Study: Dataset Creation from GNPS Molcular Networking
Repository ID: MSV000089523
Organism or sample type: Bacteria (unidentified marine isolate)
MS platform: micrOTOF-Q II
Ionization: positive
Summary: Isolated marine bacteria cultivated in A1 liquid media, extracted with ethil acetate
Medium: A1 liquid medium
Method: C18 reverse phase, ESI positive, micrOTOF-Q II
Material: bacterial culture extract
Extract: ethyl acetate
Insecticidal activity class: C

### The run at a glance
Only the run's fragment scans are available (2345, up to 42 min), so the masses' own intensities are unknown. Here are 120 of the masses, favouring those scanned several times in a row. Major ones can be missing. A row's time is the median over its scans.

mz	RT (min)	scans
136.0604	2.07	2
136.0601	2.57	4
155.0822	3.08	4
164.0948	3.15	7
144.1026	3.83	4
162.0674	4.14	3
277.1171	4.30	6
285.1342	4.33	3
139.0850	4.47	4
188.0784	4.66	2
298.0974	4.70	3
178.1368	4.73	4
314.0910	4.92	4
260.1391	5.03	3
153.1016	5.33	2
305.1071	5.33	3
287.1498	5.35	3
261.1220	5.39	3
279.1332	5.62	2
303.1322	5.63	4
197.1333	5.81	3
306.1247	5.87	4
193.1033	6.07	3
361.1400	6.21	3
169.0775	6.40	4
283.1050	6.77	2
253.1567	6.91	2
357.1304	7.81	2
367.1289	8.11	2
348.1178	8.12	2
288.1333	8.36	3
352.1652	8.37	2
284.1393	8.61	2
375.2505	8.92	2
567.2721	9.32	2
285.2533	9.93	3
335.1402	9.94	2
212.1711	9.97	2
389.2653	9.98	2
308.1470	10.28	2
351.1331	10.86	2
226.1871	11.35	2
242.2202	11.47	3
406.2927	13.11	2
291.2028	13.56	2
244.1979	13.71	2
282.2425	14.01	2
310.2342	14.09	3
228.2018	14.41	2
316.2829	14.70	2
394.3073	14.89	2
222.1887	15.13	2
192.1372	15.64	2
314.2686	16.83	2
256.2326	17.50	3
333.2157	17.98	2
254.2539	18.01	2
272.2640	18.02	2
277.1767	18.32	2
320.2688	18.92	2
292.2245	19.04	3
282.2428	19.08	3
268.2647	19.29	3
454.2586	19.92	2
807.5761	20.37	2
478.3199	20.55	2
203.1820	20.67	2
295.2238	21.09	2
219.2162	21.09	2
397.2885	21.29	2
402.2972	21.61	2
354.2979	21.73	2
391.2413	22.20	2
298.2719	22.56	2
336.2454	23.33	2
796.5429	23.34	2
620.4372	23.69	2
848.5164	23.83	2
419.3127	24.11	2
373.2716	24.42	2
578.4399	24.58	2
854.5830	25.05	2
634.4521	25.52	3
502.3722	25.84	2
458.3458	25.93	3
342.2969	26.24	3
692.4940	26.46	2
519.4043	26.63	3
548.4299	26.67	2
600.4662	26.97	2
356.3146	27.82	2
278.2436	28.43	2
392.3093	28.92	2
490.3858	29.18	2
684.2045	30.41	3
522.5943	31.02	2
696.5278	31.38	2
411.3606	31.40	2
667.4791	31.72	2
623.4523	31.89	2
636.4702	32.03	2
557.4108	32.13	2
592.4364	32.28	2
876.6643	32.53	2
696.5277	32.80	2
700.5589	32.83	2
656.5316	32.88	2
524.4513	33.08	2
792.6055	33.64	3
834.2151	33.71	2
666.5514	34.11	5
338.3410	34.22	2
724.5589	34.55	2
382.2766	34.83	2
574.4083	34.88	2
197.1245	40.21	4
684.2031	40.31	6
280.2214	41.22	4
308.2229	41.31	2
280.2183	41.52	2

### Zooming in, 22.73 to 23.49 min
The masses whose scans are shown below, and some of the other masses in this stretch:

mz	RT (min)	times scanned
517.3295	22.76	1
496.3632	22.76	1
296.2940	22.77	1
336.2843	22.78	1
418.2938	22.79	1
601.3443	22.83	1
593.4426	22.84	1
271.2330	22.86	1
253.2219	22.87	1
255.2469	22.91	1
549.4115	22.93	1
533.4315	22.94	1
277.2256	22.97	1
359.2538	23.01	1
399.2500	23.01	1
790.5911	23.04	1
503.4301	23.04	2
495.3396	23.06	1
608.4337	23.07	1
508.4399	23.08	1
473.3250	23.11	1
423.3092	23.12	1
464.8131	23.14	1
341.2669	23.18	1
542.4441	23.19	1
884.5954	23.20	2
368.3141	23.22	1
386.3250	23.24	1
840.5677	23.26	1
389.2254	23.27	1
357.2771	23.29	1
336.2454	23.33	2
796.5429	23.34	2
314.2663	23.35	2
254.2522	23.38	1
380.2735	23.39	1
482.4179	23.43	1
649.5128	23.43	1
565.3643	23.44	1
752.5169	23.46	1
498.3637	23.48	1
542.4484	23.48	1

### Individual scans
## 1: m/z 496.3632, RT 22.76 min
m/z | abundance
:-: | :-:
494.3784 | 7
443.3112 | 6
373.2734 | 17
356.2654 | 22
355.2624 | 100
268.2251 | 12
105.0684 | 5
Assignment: The ion is C28H50NO6+. Some main peaks are unassigned, so the spectrum may be mixed.

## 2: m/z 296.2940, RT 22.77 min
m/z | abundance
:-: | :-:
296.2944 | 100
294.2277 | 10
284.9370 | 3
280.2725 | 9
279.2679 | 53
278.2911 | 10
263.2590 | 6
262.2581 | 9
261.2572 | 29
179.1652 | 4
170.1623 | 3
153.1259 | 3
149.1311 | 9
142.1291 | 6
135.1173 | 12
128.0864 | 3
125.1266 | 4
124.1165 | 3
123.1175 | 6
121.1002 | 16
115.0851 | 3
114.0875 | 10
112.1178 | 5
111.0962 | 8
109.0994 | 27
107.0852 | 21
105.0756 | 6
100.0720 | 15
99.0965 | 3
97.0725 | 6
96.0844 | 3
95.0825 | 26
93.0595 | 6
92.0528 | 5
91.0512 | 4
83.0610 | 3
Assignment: Best ion formula, uncertain: C19H38NO+.
Assigned peaks:
296.2944 precursor
279.2679 C19H35O+
261.2572 C19H33+
153.1259 C10H17O+
149.1311 C11H17+
135.1173 C10H15+
123.1175 C9H15+
121.1002 C9H13+
109.0994 C8H13+
107.0852 C8H11+

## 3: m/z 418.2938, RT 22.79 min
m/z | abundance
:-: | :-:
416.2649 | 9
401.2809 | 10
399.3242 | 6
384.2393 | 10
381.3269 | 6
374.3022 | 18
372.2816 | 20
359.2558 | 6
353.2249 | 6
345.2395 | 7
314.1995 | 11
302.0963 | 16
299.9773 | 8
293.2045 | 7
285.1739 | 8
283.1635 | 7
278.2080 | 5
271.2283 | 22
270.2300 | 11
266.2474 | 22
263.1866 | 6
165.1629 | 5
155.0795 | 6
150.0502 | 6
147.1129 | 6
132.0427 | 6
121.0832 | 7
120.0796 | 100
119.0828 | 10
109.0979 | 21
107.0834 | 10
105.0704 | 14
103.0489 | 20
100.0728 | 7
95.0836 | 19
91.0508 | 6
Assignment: Best ion formula, uncertain: C25H40NO4+.
Assigned peaks:
374.3022 C24H40NO2+
359.2558 C23H35O3+
345.2395 C22H33O3+
278.2080 C17H28NO2+
266.2474 C17H32NO+
165.1629 C12H21+
132.0427 C8H6NO+
120.0796 C8H10N+
107.0834 C8H11+
105.0704 C8H9+
95.0836 C7H11+

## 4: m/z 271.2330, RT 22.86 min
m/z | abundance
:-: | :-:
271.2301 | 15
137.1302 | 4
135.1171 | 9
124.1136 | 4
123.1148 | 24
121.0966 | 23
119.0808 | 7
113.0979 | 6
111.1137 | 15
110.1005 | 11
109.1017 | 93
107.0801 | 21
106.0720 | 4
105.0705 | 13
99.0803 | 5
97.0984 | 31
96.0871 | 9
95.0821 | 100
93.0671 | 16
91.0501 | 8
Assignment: Unassigned.

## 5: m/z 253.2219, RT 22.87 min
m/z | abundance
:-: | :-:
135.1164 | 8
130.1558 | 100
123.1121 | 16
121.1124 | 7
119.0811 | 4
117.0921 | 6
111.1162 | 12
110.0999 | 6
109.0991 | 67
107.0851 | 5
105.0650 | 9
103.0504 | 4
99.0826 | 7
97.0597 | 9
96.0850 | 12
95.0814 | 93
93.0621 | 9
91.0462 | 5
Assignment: No confident match or formula.

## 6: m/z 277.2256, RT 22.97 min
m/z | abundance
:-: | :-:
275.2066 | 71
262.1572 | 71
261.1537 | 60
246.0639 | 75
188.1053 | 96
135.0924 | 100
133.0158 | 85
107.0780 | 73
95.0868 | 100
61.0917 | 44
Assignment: The ion is C15H30N2NaO+. This ion alone may not settle the call. Some main peaks are unassigned, so the spectrum may be mixed.

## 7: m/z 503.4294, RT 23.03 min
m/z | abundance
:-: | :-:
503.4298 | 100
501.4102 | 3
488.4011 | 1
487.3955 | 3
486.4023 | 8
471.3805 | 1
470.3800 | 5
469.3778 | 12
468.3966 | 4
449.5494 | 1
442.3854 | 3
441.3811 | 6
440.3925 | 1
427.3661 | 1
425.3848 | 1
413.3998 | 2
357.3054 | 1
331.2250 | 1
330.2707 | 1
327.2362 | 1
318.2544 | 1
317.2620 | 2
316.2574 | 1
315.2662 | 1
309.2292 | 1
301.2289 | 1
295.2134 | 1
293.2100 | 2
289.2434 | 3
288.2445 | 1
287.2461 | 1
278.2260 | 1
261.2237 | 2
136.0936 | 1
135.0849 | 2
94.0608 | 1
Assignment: Precursor loses NH3 to 486.4023. Candidate ion formulas, none certain: C30H55N4O2+ 0.44.

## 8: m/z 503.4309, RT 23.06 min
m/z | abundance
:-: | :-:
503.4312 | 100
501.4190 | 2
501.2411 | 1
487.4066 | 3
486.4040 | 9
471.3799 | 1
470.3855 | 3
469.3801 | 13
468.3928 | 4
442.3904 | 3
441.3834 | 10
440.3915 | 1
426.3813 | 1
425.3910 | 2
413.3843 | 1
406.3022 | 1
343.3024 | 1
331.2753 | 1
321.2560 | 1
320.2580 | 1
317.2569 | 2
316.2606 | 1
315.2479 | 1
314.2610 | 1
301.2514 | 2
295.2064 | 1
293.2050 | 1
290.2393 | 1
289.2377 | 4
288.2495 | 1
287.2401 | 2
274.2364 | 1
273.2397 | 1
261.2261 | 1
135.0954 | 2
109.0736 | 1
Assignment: Precursor loses NH3 to 486.4040, H2O + NH3 to 468.3928. Candidate ion formulas, none certain: C30H55N4O2+ 0.64; C28H56N4NaO2+ 0.31. Under C30H55N4O2+: fragments: 486.4040 C30H52N3O2+, 468.3928 C30H50N3O+, 441.3834 C29H49N2O+, 426.3813 C28H48N3+, 425.3910 C29H49N2+, 343.3024 C18H39N4O2+, 331.2753 C21H35N2O+, 320.2580 C20H34NO2+, 317.2569 C20H33N2O+, 316.2606 C21H34NO+, 314.2610 C20H32N3+, 301.2514 C21H33O+, 289.2377 C17H29N4+, 287.2401 C14H31N4O2+, 261.2261 C12H29N4O2+.

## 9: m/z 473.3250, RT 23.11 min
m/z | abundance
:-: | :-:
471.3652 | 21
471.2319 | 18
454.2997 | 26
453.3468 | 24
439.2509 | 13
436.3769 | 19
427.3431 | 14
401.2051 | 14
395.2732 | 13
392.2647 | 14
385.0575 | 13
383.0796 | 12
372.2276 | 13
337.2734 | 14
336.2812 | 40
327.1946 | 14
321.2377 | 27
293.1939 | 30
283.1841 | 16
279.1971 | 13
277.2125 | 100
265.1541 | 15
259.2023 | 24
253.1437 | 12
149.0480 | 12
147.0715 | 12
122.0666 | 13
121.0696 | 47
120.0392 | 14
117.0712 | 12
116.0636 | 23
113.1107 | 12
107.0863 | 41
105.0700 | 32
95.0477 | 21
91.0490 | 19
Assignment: Precursor loses C6H6 to 395.2732. Small ions: 107.0863 C8H11+.

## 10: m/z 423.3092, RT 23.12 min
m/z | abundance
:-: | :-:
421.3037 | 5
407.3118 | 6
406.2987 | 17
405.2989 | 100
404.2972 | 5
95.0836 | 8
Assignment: Precursor loses H2O to 405.2989. Candidate ion formulas, none certain: C25H43O5+ 0.87; C23H44NaO5+ 0.09. If right, neutral C25H42O5, [M+H]+. Under C25H43O5+: fragment formulas: 405.2989 C25H41O4+, 95.0836 C7H11+.

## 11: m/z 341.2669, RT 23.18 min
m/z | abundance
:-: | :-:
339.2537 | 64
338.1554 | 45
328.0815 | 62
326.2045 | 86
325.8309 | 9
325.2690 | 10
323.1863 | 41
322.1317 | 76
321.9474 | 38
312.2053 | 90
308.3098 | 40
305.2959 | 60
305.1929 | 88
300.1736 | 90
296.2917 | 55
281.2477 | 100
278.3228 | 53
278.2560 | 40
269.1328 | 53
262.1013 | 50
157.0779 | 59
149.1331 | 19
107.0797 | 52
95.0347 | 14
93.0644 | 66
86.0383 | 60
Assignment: Small ions: 149.1331 C11H17+, 107.0797 C3H11N2O2+.

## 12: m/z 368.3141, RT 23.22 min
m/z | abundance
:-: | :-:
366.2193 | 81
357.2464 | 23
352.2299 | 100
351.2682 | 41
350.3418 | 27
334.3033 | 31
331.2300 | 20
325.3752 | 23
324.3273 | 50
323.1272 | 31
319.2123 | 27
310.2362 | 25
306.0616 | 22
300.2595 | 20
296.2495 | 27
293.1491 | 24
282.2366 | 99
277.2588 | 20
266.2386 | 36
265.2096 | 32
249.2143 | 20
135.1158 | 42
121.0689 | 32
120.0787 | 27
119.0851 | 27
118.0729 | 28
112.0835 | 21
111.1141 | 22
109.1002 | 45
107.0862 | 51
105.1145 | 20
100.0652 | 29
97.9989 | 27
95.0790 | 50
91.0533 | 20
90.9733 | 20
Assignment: Small ions: 107.0862 C8H11+, 105.1145 C3H13N4+.

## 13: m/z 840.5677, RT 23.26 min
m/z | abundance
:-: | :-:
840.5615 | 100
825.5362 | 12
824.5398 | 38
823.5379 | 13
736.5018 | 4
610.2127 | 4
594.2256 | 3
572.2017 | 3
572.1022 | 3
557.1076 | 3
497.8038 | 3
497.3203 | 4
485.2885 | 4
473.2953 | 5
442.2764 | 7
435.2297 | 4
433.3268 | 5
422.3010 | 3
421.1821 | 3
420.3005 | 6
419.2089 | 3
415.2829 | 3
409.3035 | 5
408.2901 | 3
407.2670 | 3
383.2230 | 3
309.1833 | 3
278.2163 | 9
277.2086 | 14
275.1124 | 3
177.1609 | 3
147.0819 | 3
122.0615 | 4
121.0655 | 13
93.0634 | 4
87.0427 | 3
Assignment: Precursor loses NH3 to 823.5379. Small ions: 87.0427 C4H7O2+.

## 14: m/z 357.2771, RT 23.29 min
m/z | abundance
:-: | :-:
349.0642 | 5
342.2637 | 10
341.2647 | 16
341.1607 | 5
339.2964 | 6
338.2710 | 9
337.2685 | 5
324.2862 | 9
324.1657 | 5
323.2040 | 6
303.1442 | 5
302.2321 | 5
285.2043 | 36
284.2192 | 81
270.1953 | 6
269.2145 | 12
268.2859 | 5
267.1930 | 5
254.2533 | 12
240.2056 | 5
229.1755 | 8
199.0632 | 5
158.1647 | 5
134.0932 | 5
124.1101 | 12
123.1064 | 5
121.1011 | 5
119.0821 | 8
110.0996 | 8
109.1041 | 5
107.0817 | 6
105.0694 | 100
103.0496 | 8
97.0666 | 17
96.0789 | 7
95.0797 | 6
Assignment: Candidate ion formulas, none certain: C19H37N2O4+ 0.09.

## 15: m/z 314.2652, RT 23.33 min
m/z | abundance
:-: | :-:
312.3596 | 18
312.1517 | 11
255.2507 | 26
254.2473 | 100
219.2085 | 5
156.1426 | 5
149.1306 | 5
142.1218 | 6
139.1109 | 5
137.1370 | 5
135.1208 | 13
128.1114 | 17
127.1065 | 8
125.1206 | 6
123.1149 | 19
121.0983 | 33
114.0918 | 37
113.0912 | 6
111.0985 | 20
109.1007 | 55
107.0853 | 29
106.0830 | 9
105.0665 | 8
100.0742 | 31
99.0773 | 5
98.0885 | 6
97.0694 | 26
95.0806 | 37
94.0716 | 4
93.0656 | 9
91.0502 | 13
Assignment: Best ion formula, uncertain: C18H36NO3+. This scan alone may not settle the call.
Assigned peaks:
254.2473 C16H32NO+
219.2085 C16H27+
149.1306 C11H17+
142.1218 C8H16NO+
139.1109 C9H15O+
123.1149 C9H15+
114.0918 C6H12NO+
109.1007 C8H13+
107.0853 C8H11+
100.0742 C5H10NO+

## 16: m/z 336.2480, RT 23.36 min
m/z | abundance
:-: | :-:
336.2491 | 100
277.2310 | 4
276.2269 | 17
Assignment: Best ion formula, uncertain: C18H35NNaO3+. This ion alone may not settle the call.
Assigned peaks:
336.2491 precursor
276.2269 C16H31NNaO+

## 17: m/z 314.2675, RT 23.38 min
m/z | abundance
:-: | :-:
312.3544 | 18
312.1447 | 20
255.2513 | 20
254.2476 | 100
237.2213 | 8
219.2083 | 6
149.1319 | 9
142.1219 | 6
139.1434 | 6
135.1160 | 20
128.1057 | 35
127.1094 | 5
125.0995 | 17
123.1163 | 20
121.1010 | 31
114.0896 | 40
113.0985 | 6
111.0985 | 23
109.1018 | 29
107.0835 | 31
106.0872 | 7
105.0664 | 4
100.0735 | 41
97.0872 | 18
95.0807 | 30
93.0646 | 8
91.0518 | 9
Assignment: Best ion formula, uncertain: C18H36NO3+.
Assigned peaks:
254.2476 C16H32NO+
237.2213 C16H29O+
219.2083 C16H27+
149.1319 C11H17+
142.1219 C8H16NO+
135.1160 C10H15+
128.1057 C7H14NO+
127.1094 C8H15O+
123.1163 C9H15+
121.1010 C9H13+
114.0896 C6H12NO+
109.1018 C8H13+
107.0835 C8H11+
106.0872 C4H12NO2+
100.0735 C5H10NO+

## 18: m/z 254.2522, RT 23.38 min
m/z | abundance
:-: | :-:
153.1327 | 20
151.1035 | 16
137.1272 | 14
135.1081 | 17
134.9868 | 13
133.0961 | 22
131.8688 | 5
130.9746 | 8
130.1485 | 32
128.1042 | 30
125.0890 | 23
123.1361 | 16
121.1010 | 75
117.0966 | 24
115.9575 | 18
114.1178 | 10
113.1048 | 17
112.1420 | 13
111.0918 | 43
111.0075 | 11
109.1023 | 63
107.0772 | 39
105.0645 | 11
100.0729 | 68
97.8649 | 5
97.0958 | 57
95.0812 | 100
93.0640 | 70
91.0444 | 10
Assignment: No confident match or formula.

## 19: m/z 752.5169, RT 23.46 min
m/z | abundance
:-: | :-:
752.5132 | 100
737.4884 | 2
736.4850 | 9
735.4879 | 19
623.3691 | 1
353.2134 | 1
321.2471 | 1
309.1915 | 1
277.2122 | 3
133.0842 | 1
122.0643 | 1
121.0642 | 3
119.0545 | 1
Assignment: Precursor loses NH3 to 735.4879.

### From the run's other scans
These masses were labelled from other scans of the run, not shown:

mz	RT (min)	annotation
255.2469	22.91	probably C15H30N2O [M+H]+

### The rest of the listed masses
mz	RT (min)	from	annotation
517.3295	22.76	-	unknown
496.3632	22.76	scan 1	probably C28H50NO6+ (the spectrum may be mixed)
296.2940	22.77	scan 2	tentatively C19H38NO+
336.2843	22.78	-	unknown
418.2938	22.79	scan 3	tentatively C25H40NO4+
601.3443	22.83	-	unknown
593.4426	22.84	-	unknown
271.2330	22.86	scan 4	unknown
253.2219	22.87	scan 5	unknown
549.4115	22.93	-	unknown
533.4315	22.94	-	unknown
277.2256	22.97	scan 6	probably C15H30N2NaO+ (the spectrum may be mixed)
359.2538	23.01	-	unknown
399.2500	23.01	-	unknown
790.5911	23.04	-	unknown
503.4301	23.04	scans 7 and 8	unknown
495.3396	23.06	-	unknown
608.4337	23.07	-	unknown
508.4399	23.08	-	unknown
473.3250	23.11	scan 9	unknown
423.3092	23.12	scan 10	unknown
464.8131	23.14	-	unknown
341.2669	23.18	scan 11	unknown
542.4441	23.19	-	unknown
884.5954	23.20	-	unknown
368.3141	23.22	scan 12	unknown
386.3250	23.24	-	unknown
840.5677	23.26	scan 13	unknown
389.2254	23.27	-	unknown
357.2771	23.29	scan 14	unknown
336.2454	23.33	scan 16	tentatively C18H35NNaO3+
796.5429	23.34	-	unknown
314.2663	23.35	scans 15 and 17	tentatively C18H36NO3+
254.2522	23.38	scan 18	unknown
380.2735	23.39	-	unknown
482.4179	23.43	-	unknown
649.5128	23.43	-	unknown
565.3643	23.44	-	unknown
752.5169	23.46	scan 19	unknown
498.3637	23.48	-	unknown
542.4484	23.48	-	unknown